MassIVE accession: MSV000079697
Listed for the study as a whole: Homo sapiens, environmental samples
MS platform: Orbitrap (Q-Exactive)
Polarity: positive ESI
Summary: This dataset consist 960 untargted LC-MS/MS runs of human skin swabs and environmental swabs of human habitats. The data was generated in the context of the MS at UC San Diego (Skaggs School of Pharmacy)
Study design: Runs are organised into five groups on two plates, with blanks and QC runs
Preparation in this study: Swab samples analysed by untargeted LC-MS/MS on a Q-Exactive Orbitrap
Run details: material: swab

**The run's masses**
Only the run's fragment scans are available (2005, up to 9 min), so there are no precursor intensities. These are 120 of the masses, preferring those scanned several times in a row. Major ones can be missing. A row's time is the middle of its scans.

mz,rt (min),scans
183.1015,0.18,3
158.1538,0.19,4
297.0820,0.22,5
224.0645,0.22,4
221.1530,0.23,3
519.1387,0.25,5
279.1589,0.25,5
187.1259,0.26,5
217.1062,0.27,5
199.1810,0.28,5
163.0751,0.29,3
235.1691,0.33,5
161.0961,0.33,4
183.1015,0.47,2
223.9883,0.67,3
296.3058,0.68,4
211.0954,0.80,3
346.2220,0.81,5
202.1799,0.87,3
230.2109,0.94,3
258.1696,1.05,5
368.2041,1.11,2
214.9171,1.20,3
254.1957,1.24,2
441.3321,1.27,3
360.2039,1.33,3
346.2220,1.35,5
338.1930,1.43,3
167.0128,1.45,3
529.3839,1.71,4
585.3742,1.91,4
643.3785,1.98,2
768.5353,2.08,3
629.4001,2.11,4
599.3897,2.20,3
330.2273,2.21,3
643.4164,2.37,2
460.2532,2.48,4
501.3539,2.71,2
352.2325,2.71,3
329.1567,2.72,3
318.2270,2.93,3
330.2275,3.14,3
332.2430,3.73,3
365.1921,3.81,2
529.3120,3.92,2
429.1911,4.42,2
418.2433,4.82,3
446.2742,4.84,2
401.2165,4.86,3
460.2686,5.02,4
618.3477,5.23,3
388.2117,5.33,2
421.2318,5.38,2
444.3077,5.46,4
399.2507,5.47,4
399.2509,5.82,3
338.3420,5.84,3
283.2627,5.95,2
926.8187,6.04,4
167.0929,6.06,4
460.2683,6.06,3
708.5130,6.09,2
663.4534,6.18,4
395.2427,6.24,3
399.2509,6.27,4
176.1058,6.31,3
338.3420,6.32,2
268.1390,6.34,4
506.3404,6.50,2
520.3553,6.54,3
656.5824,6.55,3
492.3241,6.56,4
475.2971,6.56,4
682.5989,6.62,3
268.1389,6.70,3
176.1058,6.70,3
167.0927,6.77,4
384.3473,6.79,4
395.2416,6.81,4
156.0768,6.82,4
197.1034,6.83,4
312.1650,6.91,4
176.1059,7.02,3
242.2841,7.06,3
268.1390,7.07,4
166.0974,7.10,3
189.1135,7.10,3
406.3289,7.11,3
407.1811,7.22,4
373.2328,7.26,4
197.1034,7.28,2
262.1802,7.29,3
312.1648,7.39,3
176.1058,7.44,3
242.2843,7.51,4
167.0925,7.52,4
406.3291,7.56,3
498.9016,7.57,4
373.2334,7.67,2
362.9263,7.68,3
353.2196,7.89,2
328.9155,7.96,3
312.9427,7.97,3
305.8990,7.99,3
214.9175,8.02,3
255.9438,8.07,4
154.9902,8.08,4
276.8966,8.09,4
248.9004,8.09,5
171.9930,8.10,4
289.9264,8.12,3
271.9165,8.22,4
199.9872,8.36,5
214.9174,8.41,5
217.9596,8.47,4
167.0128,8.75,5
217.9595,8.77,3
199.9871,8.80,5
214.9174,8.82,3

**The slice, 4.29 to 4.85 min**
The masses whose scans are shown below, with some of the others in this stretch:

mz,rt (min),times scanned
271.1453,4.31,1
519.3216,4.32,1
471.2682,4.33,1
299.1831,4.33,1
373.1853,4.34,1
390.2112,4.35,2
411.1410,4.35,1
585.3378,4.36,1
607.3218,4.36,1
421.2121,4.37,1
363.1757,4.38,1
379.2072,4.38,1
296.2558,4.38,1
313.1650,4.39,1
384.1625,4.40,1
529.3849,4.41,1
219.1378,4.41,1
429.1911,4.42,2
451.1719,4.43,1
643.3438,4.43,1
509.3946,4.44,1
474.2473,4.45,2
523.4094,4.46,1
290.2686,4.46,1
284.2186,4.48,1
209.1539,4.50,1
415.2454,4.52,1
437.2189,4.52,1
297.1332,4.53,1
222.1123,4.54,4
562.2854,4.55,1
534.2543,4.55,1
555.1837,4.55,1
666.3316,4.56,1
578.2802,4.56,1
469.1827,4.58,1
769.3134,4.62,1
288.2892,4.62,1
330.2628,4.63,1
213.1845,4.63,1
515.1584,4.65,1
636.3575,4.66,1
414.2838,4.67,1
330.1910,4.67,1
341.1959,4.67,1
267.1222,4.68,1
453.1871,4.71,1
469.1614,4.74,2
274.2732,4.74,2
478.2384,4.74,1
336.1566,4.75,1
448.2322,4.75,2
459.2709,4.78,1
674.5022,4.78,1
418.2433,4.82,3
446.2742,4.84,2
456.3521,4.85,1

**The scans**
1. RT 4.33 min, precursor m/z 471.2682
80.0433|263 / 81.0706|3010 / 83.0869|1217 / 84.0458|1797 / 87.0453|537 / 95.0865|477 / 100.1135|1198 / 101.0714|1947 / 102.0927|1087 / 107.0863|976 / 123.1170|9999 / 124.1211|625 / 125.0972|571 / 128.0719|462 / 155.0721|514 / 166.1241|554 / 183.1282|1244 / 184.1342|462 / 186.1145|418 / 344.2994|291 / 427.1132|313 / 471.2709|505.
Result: Fragments with one fitting formula: 125.0972 C8H13O+, 107.0863 C8H11+, 101.0714 C4H9N2O+, 81.0706 C6H9+.

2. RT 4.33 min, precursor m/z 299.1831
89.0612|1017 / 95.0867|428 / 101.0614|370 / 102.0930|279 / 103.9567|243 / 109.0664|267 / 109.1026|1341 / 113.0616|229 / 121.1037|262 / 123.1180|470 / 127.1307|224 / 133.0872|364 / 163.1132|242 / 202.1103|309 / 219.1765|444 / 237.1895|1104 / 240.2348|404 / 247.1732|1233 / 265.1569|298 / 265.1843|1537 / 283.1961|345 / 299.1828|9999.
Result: The ion is C14H28NaO5+. Another ion of the same compound would help confirm this.

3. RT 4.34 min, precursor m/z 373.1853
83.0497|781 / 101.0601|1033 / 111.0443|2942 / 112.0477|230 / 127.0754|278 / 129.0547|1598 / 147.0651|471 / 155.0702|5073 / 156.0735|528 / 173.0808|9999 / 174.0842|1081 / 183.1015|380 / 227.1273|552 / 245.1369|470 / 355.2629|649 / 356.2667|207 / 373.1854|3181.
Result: Likely formula C18H28O8 ([M+H]+, ion C18H29O8+).
Structure candidates for C18H28O8 [M+H]+, most likely first:
- O=C1CCCCC(=O)OCCOC(=O)CCCCC(=O)OCCCCO1 (in silico) (0.12)
- O=C1CCCCC(=O)OCCCCOC(=O)CCC(=O)OCCCCO1 (in silico) (0.03)
- other (0.85)
Annotated peaks:
- 373.1854: C18H29O8+ (precursor)
- 227.1273: C12H19O4+
- 173.0808: C8H13O4+
- 155.0702: C8H11O3+
- 147.0651: C6H11O4+
- 129.0547: C6H9O3+
- 111.0443: C6H7O2+
- 101.0601: C5H9O2+
- 83.0497: C5H7O+

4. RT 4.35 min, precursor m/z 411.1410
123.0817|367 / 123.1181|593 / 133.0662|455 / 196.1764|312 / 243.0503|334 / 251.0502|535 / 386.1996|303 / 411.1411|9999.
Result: Appears at about the same time as scan 3, and together they fit one molecule, C18H28O8, as [M+H]+ there and [M+K]+ here. That would make the ion C18H28KO8+.

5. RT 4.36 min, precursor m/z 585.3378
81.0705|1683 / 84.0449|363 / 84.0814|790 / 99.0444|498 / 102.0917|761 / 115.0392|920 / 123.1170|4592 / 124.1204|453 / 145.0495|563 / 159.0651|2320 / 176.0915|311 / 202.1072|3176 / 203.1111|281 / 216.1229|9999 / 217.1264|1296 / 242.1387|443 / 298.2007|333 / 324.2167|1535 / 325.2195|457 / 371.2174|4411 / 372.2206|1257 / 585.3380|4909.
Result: Ion formula probably C29H49N2O10+.
Annotated peaks:
- 585.3380: C29H49N2O10+ (precursor)
- 371.2174: C18H31N2O6+
- 324.2167: C18H30NO4+
- 242.1387: C12H20NO4+
- 216.1229: C10H18NO4+
- 202.1072: C9H16NO4+
- 159.0651: C7H11O4+
- 145.0495: C6H9O4+
- 115.0392: C5H7O3+
- 102.0917: C5H12NO+
- 99.0444: C5H7O2+
- 84.0814: C5H10N+
- 81.0705: C6H9+

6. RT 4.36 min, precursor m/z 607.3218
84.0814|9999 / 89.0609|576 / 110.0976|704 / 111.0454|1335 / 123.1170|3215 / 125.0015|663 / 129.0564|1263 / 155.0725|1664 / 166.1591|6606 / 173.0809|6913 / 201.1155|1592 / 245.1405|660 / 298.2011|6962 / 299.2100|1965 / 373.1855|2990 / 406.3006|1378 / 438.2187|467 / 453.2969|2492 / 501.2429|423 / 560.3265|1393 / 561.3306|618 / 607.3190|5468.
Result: Fragments with one fitting formula: 166.1591 C11H20N+, 84.0814 C5H10N+. Commonly read as 84.0814 (lysine or pipecolate immonium), though other structures fit.

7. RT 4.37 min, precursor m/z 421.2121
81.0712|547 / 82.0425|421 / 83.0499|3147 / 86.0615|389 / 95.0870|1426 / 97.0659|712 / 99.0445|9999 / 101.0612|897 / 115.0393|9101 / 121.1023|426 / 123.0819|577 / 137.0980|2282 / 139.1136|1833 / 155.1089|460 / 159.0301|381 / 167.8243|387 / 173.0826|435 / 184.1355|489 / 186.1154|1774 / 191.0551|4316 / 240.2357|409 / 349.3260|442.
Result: Ion formula probably C25H29N2O4+.
Annotated peaks:
- 186.1154: C12H14N2+•
- 121.1023: C9H13+
- 115.0393: C5H7O3+
- 99.0445: C5H7O2+
- 97.0659: C6H9O+
- 83.0499: C5H7O+

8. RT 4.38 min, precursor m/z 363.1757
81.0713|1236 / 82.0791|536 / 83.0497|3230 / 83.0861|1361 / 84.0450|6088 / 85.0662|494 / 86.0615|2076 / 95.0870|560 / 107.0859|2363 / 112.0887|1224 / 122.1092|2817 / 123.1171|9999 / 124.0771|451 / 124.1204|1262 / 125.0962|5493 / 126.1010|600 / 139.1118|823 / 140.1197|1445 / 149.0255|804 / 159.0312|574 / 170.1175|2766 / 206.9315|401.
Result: Fragments with one fitting formula: 107.0859 C8H11+, 84.0450 C4H6NO+, 83.0861 C6H11+, 83.0497 C5H7O+. Commonly read as 84.0450 (glutamate or glutamine fragment), though other structures fit. Ranked ion formulas (unconfirmed): C15H27N2O8+, score 0.23.

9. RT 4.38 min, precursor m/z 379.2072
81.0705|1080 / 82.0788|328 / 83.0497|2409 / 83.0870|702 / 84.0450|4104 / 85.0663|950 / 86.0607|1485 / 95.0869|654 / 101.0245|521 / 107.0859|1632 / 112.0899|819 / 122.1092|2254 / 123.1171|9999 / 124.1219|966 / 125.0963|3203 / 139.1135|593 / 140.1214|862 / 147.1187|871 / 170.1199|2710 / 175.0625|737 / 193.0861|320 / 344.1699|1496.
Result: Ion formula probably C16H31N2O8+.
Annotated peaks:
- 344.1699: C16H26NO7+ (loss of H2O + NH3)
- 125.0963: C8H13O+
- 107.0859: C8H11+
- 101.0245: C4H5O3+
- 86.0607: C4H8NO+
- 84.0450: C4H6NO+
- 83.0497: C5H7O+
- 81.0705: C6H9+

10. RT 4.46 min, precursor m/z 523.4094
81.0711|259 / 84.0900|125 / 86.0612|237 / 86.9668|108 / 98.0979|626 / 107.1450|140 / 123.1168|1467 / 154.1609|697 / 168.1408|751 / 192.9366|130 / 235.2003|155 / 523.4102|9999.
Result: Ion formula probably C30H55N2O5+.

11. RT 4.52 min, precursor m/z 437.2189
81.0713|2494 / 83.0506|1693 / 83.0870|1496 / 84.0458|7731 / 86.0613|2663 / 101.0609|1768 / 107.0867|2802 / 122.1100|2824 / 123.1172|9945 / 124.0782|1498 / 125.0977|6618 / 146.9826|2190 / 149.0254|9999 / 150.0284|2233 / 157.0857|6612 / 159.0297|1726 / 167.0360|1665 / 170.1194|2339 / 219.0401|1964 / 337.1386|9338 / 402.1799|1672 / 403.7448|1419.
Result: No confident match or formula.

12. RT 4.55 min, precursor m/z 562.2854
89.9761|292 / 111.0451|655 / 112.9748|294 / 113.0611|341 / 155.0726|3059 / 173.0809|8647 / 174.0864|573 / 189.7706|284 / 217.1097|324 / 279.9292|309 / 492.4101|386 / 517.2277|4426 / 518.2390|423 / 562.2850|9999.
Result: Ion formula probably C26H44NO12+.
Annotated peaks:
- 562.2850: C26H44NO12+ (precursor)
- 517.2277: C24H37O12+ (loss of C2H7N)
- 173.0809: C8H13O4+
- 155.0726: C11H9N+•
- 111.0451: C6H7O2+

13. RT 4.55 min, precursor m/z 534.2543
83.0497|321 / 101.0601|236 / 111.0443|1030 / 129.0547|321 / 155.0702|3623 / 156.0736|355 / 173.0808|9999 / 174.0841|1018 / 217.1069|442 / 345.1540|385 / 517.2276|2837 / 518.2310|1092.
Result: Likely formula C24H36O12 ([M+NH4]+, ion C24H40NO12+).
Structure candidates for C24H36O12 [M+NH4]+, most likely first:
- O=C1CCCCC(=O)OCCOC(=O)CCCCC(=O)OCCOC(=O)CCCCC(=O)OCCO1 (in silico) (0.22)
- other (0.78)
Annotated peaks:
- 517.2276: C24H37O12+ (loss of NH3)
- 217.1069: C10H17O5+
- 173.0808: C8H13O4+
- 155.0702: C8H11O3+
- 111.0443: C6H7O2+

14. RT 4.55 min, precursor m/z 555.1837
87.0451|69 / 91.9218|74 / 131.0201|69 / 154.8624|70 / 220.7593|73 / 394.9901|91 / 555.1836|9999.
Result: Appears at about the same time as scan 13, and the two masses fit one molecule, C24H36O12, as [M+NH4]+ there and [M+K]+ here. That would make the ion C24H36KO12+.

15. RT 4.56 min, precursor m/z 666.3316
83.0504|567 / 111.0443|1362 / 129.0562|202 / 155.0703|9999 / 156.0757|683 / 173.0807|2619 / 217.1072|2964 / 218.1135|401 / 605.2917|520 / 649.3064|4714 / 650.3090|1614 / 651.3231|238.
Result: Likely formula C30H48O15 ([M+NH4]+, ion C30H52NO15+). Likely class: Carboxylic acids and derivatives.
Structure candidates for C30H48O15 [M+NH4]+, most likely first:
- O=C1CCCCC(=O)OCCOCCOC(=O)CCCCC(=O)OCCOCCOC(=O)CCCCC(=O)OCCOCCO1 (in silico) (0.21)
- other (0.79)
Annotated peaks:
- 649.3064: C30H49O15+ (loss of NH3)
- 217.1072: C10H17O5+
- 173.0807: C8H13O4+
- 155.0703: C8H11O3+
- 111.0443: C6H7O2+

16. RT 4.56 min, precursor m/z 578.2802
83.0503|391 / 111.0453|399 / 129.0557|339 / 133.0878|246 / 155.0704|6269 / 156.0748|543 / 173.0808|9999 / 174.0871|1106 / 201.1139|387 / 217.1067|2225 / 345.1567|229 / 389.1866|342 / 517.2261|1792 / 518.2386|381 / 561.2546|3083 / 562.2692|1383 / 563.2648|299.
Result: Likely formula C26H40O13 ([M+NH4]+, ion C26H44NO13+). Likely class: Carboxylic acids and derivatives.
Annotated peaks:
- 561.2546: C26H41O13+ (loss of NH3)
- 217.1067: C10H17O5+
- 173.0808: C8H13O4+
- 155.0704: C8H11O3+

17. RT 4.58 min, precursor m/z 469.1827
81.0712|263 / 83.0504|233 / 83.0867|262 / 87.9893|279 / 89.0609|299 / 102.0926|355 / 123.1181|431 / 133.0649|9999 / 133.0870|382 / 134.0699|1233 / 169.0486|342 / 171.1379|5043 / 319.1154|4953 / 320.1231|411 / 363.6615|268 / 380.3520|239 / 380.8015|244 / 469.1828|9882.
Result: Ion formula probably C24H30NaO8+. A better scan would help confirm this.
Structure candidates for C24H30O8 [M+Na]+, most likely first:
- CC=Cc1cc(OC)c(OC(C)C(OC(C)=O)c2cc(OC)c(O)c(OC)c2)c(OC)c1 (0.26)
- other (0.74)
Annotated peaks:
- 469.1828: C24H30NaO8+ (precursor)
- 319.1154: C15H20NaO6+
- 171.1379: C10H19O2+
- 133.0649: C9H9O+

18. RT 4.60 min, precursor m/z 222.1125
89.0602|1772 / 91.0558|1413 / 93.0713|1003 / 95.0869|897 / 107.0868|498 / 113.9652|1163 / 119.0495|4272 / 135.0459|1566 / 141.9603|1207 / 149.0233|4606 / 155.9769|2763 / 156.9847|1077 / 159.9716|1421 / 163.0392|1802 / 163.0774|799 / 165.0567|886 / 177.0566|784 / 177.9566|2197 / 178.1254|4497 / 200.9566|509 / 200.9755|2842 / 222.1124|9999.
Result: Ion formula probably C12H16NO3+.

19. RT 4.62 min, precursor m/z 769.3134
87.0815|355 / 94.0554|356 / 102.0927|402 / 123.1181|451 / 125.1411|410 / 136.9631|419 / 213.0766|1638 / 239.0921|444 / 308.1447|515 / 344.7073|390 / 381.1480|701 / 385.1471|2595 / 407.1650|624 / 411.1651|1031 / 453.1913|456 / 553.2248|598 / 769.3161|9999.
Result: Fragments with one fitting formula: 87.0815 C5H11O+.

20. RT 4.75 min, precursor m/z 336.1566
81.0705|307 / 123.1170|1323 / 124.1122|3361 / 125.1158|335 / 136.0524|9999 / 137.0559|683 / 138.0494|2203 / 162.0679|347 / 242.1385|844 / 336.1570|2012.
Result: Ion formula probably C15H27ClNO5+.
Structure candidates for C15H26ClNO5 [M+H]+, most likely first:
- CC1(C)CC(OC(=O)CCC(=O)O)CC(C)(C)N1OCCCl (in silico) (0.15)
- other (0.85)
Annotated peaks:
- 336.1570: C15H27ClNO5+ (precursor)
- 242.1385: C12H20NO4+ (loss of C3H7ClO)
- 136.0524: C5H11ClNO+
- 124.1122: C8H14N+

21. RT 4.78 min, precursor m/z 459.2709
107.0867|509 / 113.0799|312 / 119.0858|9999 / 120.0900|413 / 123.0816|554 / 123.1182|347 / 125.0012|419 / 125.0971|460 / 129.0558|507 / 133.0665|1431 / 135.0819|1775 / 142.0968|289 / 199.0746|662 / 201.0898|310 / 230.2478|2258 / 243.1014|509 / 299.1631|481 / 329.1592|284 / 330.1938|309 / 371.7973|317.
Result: Likely formula C20H43O9P ([M+H]+, ion C20H44O9P+). Likely class: Organic phosphoric acids and derivatives. A better scan would help confirm this.
Structure candidates for C20H43O9P [M+H]+, most likely first:
- CCCCCCCCCCOCCOCCOCCOCCOCCOP(=O)(O)O (0.47)
- other (0.53)
Annotated peaks:
- 299.1631: C12H28O6P+
- 199.0746: C6H16O5P+
- 129.0558: C6H9O3+
- 125.0971: C8H13O+
- 125.0012: C2H6O4P+
- 123.0816: C8H11O+
- 119.0858: C9H11+
- 107.0867: C8H11+

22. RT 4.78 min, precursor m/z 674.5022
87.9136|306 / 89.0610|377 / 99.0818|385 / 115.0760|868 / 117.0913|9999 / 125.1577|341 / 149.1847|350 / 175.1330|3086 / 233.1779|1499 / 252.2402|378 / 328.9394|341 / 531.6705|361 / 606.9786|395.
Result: [M+NH4]+ of C33H68O12; best candidate, uncertain: PPG (11), CC(O)COC(C)COC(C)COC(C)COC(C)COC(C)COC(C)COC(C)COC(C)COC(C)COC(C)CO. Likely class: Organooxygen compounds.
Structure candidates for C33H68O12 [M+NH4]+, most likely first:
- PPG (11), CC(O)COC(C)COC(C)COC(C)COC(C)COC(C)COC(C)COC(C)COC(C)COC(C)COC(C)CO (0.69)
- other (0.31)
Annotated peaks:
- 233.1779: C15H23NO+•
- 175.1330: C9H19O3+
- 117.0913: C6H13O2+
- 115.0760: C6H11O2+

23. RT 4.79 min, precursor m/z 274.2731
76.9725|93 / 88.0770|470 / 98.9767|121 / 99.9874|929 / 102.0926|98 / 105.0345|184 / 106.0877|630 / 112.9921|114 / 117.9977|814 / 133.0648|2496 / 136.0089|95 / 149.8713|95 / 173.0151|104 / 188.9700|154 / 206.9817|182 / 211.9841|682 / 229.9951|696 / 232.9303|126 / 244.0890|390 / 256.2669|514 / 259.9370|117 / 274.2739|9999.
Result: The ion is C16H36NO2+.

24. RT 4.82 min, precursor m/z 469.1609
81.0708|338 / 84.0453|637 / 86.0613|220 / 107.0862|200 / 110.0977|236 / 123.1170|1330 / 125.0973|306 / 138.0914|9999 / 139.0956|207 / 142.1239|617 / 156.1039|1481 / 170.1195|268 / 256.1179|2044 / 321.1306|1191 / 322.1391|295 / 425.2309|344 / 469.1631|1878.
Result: Ion formula probably C24H30KO7+. Another ion of the same compound would help confirm this. Some main peaks are unassigned, so the spectrum may be mixed.

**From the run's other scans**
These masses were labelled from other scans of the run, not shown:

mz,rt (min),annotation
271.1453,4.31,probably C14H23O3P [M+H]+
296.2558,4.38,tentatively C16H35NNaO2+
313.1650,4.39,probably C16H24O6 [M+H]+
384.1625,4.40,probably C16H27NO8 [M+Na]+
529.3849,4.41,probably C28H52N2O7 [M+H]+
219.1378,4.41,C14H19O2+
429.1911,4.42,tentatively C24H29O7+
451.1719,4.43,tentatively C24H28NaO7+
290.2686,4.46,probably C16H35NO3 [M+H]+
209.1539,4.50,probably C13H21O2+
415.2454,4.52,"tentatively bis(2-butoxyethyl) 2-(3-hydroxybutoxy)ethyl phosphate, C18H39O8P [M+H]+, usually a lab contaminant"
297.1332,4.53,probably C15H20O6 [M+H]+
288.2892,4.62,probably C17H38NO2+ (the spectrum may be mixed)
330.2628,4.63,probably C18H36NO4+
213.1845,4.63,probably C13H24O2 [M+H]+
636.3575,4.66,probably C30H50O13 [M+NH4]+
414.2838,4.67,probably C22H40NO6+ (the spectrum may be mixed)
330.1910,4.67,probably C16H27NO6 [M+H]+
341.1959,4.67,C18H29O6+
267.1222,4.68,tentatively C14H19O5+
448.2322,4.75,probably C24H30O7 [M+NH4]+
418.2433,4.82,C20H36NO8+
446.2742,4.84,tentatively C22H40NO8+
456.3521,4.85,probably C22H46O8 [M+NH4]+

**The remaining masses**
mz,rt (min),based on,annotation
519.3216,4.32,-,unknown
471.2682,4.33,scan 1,unknown
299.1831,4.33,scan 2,probably C14H28NaO5+
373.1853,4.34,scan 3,probably C18H28O8 [M+H]+
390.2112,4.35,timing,probably [M+NH4]+ of the molecule that gives 373.1853 (C18H28O8)
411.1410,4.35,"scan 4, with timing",probably [M+K]+ of the molecule that gives 373.1853 (C18H28O8)
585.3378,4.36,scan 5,tentatively C29H49N2O10+
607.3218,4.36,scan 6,unknown
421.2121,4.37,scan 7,tentatively C25H29N2O4+
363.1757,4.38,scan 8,unknown
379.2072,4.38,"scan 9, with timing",probably [M+NH4]+ of the molecule that gives 384.1625 (C16H27NO8)
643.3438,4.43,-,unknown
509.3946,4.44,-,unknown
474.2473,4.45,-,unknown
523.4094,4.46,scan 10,tentatively C30H55N2O5+
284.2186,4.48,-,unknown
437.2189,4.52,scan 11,unknown
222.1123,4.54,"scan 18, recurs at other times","tentatively C12H16NO3+ (perhaps background, or a peak's tail)"
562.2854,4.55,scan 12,tentatively C26H44NO12+
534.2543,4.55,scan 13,probably C24H36O12 [M+NH4]+
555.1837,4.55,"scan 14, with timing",probably [M+K]+ of the molecule that gives 534.2543 (C24H36O12)
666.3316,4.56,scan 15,probably C30H48O15 [M+NH4]+
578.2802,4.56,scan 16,probably C26H40O13 [M+NH4]+
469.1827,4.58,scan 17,tentatively C24H30NaO8+
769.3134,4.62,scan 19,unknown
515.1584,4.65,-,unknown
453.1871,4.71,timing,probably [M+Na]+ of the molecule that gives 448.2322 (C24H30O7)
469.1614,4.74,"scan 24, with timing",probably [M+K]+ of the molecule that gives 448.2322 (C24H30O7)
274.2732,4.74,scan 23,probably C16H36NO2+
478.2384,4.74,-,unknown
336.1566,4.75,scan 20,tentatively C15H27ClNO5+
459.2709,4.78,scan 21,probably C20H43O9P [M+H]+
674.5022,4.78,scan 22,"tentatively PPG (11), C33H68O12 [M+NH4]+, usually a lab contaminant"

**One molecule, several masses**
- At 4.34 min, 3 masses probably come from one molecule, C18H28O8: 373.1853 [M+H]+, 390.2112 [M+NH4]+ and 411.1410 [M+K]+.
- At 4.40 min, 2 masses probably come from one molecule, C16H27NO8: 384.1625 [M+Na]+ and 379.2072 [M+NH4]+.
- At 4.55 min, 2 masses probably come from one molecule, C24H36O12: 534.2543 [M+NH4]+ and 555.1837 [M+K]+.
- At 4.75 min, 3 masses probably come from one molecule, C24H30O7: 448.2322 [M+NH4]+, 453.1871 [M+Na]+ and 469.1614 [M+K]+.